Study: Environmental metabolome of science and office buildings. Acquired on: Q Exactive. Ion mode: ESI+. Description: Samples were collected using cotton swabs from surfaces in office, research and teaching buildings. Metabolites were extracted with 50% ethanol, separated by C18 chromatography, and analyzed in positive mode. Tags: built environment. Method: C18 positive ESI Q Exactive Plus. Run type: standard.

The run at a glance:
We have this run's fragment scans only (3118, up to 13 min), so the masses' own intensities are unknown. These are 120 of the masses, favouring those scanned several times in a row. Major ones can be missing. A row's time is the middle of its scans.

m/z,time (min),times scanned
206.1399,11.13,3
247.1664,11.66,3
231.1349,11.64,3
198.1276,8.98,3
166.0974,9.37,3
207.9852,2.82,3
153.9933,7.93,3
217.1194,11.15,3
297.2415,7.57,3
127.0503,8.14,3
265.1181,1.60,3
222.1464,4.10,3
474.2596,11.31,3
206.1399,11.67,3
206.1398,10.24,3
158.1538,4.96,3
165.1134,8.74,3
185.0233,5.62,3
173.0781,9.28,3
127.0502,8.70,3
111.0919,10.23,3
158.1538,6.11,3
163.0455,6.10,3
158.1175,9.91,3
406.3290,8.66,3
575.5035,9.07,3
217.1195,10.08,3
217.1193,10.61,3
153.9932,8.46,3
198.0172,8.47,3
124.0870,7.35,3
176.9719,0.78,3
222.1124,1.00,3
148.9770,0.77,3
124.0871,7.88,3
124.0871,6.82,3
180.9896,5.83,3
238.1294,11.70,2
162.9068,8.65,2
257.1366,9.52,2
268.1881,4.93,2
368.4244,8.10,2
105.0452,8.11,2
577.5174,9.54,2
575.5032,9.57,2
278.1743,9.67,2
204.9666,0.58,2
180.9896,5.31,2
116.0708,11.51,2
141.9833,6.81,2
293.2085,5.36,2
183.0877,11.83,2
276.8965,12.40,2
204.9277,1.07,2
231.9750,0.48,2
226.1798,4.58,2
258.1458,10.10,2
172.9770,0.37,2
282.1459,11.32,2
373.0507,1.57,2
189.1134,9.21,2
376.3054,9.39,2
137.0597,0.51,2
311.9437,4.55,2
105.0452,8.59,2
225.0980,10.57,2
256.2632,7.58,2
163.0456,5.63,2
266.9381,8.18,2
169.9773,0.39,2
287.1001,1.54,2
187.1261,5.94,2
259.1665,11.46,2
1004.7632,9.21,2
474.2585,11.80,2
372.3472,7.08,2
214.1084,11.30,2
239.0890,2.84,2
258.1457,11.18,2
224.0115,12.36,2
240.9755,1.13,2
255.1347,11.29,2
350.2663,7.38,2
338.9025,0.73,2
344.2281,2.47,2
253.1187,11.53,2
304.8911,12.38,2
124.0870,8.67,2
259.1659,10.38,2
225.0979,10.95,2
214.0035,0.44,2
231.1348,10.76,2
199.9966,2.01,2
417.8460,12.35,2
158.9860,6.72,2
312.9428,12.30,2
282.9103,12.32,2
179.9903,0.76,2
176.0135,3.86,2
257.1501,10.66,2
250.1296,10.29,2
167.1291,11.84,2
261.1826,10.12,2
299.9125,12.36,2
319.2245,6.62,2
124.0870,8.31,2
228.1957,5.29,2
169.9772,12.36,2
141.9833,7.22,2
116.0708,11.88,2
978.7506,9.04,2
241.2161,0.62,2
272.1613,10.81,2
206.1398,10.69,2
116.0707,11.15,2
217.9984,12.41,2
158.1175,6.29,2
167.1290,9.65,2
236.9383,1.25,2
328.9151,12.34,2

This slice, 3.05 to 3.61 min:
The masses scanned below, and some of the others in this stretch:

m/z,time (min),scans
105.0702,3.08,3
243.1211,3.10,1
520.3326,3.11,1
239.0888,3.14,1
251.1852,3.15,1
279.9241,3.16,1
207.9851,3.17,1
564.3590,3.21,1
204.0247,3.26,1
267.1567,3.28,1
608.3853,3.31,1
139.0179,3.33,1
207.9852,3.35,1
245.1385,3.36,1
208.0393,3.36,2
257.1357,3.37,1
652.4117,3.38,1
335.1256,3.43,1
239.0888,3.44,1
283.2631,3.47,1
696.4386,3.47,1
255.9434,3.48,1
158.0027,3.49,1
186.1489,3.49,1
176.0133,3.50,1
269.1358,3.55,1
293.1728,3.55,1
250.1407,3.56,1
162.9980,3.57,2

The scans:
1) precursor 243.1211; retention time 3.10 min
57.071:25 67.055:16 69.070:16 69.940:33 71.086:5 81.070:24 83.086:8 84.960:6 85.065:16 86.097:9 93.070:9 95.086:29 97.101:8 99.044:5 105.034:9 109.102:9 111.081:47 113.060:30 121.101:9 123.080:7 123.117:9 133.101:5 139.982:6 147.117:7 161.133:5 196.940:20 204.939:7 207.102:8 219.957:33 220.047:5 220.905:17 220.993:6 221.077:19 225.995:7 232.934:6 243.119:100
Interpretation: Low-mass fragments fit 133.101 C10H13+, 123.117 C9H15+, 121.101 C9H13+, 113.060 C6H9O2+, 111.081 C7H11O+, 109.102 C8H13+, 99.044 C5H7O2+, 97.101 C7H13+, 95.086 C7H11+, 93.070 C7H9+, 86.097 C5H12N+, 85.065 C5H9O+, 83.086 C6H11+, 81.070 C6H9+, 69.070 C5H9+, 67.055 C5H7+, 57.071 C4H9+. Commonly read as 86.097 (leucine or isoleucine immonium), though other structures fit. No formula scored well. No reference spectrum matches.

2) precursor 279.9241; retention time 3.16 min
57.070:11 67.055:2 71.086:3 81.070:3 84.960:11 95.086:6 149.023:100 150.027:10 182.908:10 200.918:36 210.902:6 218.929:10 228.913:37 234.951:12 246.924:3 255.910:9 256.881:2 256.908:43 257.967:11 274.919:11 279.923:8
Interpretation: Likely inorganic or metal-containing ion.

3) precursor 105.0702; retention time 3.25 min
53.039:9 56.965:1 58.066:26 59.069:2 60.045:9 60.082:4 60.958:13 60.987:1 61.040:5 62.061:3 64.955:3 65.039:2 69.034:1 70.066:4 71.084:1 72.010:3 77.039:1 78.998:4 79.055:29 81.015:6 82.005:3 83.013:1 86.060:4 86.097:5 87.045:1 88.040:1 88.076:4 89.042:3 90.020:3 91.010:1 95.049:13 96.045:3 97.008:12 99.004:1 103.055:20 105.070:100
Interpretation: Low-mass fragments fit 103.055 C8H7+, 79.055 C6H7+, 65.039 C5H5+. No formula scored well. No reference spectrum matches.

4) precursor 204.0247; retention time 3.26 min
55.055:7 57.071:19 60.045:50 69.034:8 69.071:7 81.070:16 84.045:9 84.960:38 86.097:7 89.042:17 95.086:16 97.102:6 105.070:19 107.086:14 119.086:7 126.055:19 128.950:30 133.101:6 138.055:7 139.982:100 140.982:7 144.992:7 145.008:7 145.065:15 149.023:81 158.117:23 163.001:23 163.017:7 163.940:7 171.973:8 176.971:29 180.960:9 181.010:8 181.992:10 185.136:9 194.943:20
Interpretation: No formula scored well. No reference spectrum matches.

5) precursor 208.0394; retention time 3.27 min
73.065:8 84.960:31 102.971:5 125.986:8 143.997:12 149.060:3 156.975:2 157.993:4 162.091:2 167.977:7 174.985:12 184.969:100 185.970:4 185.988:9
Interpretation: Reads as calcium adduct ion (CaC7H10N3O2+).

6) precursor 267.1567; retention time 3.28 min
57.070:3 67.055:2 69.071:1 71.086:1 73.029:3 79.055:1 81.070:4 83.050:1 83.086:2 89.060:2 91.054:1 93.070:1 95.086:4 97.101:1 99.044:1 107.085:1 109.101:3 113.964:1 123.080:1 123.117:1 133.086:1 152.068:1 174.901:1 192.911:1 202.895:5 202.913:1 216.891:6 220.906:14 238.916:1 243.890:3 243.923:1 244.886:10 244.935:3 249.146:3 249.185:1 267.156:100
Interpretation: Ion formula probably C13H24NaO4+. May be an in-source fragment.

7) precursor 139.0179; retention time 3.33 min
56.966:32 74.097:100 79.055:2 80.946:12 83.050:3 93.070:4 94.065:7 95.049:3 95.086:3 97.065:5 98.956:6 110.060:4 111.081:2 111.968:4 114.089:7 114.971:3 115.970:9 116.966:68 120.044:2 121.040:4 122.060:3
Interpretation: No formula scored well. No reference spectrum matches.

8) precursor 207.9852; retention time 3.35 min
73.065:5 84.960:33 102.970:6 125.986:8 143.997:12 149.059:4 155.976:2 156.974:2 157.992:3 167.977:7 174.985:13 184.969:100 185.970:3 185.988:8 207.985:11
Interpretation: Likely inorganic or metal-containing ion.

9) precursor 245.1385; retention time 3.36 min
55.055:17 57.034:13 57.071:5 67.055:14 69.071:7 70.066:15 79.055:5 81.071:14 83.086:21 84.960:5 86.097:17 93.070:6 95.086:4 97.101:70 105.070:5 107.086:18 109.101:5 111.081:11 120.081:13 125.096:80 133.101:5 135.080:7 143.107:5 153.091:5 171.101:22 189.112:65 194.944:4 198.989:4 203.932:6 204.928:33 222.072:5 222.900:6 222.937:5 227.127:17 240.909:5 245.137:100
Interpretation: Losses from the precursor: H2O to 227.127, C6H10O5 to 83.086. Low-mass fragments fit 143.107 C8H15O2+, 125.096 C8H13O+, 120.081 C8H10N+, 111.081 C7H11O+, 109.101 C8H13+, 107.086 C8H11+, 97.101 C7H13+, 95.086 C7H11+, 93.070 C7H9+, 86.097 C5H12N+, 83.086 C6H11+, 81.071 C6H9+, 79.055 C6H7+, 70.066 C4H8N+, 69.071 C5H9+, 67.055 C5H7+, 57.071 C4H9+, 57.034 C3H5O+, 55.055 C4H7+. Commonly read as 120.081 (phenylalanine immonium), 86.097 (leucine or isoleucine immonium), 70.066 (proline immonium), though other structures fit. No formula scored well. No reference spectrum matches.

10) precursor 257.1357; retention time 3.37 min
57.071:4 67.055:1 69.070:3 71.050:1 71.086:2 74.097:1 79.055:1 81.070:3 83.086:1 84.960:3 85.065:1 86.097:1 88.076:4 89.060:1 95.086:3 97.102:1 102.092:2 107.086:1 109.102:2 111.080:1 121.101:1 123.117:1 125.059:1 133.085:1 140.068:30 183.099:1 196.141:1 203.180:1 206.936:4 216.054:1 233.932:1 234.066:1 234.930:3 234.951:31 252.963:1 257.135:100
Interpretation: Ion formula probably C11H22NaO5+. This ion alone may not settle the call.

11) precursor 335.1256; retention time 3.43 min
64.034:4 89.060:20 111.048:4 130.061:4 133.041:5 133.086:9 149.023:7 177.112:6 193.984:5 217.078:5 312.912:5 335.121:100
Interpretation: Low-mass fragments fit 133.086 C6H13O3+, 89.060 C4H9O2+. Commonly read as 133.086 (polyethylene glycol unit), 89.060 (polyethylene glycol unit), though other structures fit. No formula scored well. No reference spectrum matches.

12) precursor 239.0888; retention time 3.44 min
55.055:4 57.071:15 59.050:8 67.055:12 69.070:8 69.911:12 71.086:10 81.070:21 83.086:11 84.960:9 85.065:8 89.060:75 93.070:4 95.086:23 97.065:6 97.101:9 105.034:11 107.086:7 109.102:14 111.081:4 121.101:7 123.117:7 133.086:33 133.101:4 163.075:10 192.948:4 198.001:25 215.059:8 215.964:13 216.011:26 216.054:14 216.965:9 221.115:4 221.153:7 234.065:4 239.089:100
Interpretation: The ion is C10H16NaO5+. This ion alone may not settle the call.
Annotated peaks:
  55.055 = C4H7+ (loss of C6H9NaO5)
  57.071 = C4H9+ (loss of C6H7NaO5)
  59.050 = C3H7O+ (loss of C7H9NaO4)
  67.055 = C5H7+ (loss of C5H9NaO5)
  69.070 = C5H9+ (loss of C5H7NaO5)
  71.086 = C5H11+ (loss of C5H5NaO5)
  81.070 = C6H9+ (loss of C4H7NaO5)
  83.086 = C6H11+ (loss of C4H5NaO5)
  85.065 = C5H9O+ (loss of C5H7NaO4)
  89.060 = C4H9O2+ (loss of C6H7NaO3)
  93.070 = C7H9+ (loss of C3H7NaO5)
  95.086 = C7H11+ (loss of C3H5NaO5)
  97.065 = C6H9O+ (loss of C4H7NaO4)
  97.101 = C7H13+ (loss of C3H3NaO5)
  105.034 = C7H5O+
  107.086 = C8H11+ (loss of C2H5NaO5)
  109.102 = C8H13+ (loss of C2H3NaO5)
  111.081 = C7H11O+ (loss of C3H5NaO4)
  121.101 = C9H13+ (loss of CH3NaO5)
  133.086 = C6H13O3+ (loss of C4H3NaO2)
  163.075 = C10H11O2+
  239.089 = C10H16NaO5+ precursor

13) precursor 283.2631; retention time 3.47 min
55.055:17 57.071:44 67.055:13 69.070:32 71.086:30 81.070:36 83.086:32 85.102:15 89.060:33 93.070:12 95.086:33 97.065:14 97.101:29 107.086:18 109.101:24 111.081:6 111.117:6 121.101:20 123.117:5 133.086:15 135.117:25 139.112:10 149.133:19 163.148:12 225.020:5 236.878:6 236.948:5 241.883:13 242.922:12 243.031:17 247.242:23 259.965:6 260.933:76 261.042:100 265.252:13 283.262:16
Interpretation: The ion is C18H35O2+. Likely class: Fatty Acyls.
Annotated peaks:
  55.055 = C4H7+
  57.071 = C4H9+
  67.055 = C5H7+
  69.070 = C5H9+
  71.086 = C5H11+
  81.070 = C6H9+
  83.086 = C6H11+
  85.102 = C6H13+ (loss of C12H22O2)
  93.070 = C7H9+
  95.086 = C7H11+ (loss of C11H24O2)
  97.065 = C6H9O+ (loss of C12H26O)
  97.101 = C7H13+ (loss of C11H22O2)
  107.086 = C8H11+
  109.101 = C8H13+ (loss of C10H22O2)
  111.081 = C7H11O+ (loss of C11H24O)
  111.117 = C8H15+ (loss of C10H20O2)
  121.101 = C9H13+
  123.117 = C9H15+ (loss of C9H20O2)
  135.117 = C10H15+
  139.112 = C9H15O+ (loss of C9H20O)
  149.133 = C11H17+
  247.242 = C18H31+ (loss of 2 H2O)
  283.262 = C18H35O2+ precursor

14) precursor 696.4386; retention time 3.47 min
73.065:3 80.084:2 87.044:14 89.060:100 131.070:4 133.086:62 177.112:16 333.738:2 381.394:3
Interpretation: Likely HO-PEG15-OH, OCCOCCOCCOCCOCCOCCOCCOCCOCCOCCOCCOCCOCCOCCOCCO (C30H62O16, [M+NH4]+). Likely class: Organooxygen compounds.
Chance of each structure for C30H62O16 [M+NH4]+:
  0.89 HO-PEG15-OH, OCCOCCOCCOCCOCCOCCOCCOCCOCCOCCOCCOCCOCCOCCOCCO
  0.11 other
Annotated peaks:
  87.044 = C4H7O2+
  89.060 = C4H9O2+ from *CCOCCO
  133.086 = C6H13O3+ from *CCOCCOCCO
  177.112 = C8H17O4+ from *CCOCCOCCOCCO

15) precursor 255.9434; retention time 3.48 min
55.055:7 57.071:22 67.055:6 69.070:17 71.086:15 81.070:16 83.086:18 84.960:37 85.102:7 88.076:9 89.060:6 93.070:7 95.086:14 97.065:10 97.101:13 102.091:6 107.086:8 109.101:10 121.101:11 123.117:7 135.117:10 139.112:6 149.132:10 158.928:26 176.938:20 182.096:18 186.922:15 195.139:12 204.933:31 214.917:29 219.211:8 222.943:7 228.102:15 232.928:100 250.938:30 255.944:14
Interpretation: Low-mass fragments fit 55.055 C4H7+. No formula scored well. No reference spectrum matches.

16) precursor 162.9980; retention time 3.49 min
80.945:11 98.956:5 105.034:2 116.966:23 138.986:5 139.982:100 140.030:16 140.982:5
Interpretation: Likely inorganic or metal-containing ion.

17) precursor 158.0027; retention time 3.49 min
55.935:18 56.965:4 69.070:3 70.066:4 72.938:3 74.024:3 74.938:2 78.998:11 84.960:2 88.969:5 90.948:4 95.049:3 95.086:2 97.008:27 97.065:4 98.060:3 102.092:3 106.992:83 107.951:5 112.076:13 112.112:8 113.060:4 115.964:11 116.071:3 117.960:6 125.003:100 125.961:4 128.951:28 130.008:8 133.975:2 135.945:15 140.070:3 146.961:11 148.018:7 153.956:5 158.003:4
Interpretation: No formula scored well. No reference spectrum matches.

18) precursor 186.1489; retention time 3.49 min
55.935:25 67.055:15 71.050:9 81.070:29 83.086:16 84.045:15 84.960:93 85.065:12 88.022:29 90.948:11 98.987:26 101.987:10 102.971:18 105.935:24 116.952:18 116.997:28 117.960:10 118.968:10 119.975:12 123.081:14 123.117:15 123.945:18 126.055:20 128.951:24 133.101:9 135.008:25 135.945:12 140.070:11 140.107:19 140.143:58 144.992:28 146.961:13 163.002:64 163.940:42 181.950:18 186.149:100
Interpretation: Ion C10H20NO2+, likely [M+H]+ of C10H19NO2; structure open. Much of the strong signal is not assigned to this ion.

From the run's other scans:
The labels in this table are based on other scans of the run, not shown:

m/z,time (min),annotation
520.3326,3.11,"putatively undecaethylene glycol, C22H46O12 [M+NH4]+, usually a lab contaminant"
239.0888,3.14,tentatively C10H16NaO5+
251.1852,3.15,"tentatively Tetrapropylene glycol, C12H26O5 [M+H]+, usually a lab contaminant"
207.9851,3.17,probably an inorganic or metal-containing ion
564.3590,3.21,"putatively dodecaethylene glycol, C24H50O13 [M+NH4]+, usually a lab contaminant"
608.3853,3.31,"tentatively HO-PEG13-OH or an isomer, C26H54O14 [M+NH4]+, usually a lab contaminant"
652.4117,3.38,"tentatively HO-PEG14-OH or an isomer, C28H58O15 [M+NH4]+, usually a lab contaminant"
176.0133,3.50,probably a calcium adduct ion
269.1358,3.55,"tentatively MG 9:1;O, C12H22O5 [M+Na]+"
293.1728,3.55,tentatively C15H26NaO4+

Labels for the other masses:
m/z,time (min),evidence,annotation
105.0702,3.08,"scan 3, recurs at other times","unlabelled (perhaps background, or a peak's tail)"
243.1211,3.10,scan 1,unlabelled
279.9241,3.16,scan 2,probably an inorganic or metal-containing ion
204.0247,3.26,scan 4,unlabelled
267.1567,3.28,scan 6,tentatively C13H24NaO4+
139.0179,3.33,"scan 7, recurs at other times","unlabelled (perhaps background, or a peak's tail)"
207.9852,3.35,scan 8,probably an inorganic or metal-containing ion
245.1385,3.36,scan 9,unlabelled
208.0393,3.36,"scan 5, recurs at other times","probably a calcium adduct ion (perhaps background, or a peak's tail)"
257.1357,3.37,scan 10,tentatively C11H22NaO5+
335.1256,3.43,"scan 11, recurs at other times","unlabelled (perhaps background, or a peak's tail)"
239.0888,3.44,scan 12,probably C10H16NaO5+
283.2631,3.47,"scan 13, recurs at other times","C18H35O2+ (perhaps background, or a peak's tail)"
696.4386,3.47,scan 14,"likely HO-PEG15-OH, C30H62O16 [M+NH4]+, usually a lab contaminant"
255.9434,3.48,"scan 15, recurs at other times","unlabelled (perhaps background, or a peak's tail)"
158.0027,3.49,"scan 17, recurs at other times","unlabelled (perhaps background, or a peak's tail)"
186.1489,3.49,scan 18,probably C10H19NO2 [M+H]+ (the spectrum may be mixed)
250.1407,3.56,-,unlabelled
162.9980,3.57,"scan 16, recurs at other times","probably an inorganic or metal-containing ion (perhaps background, or a peak's tail)"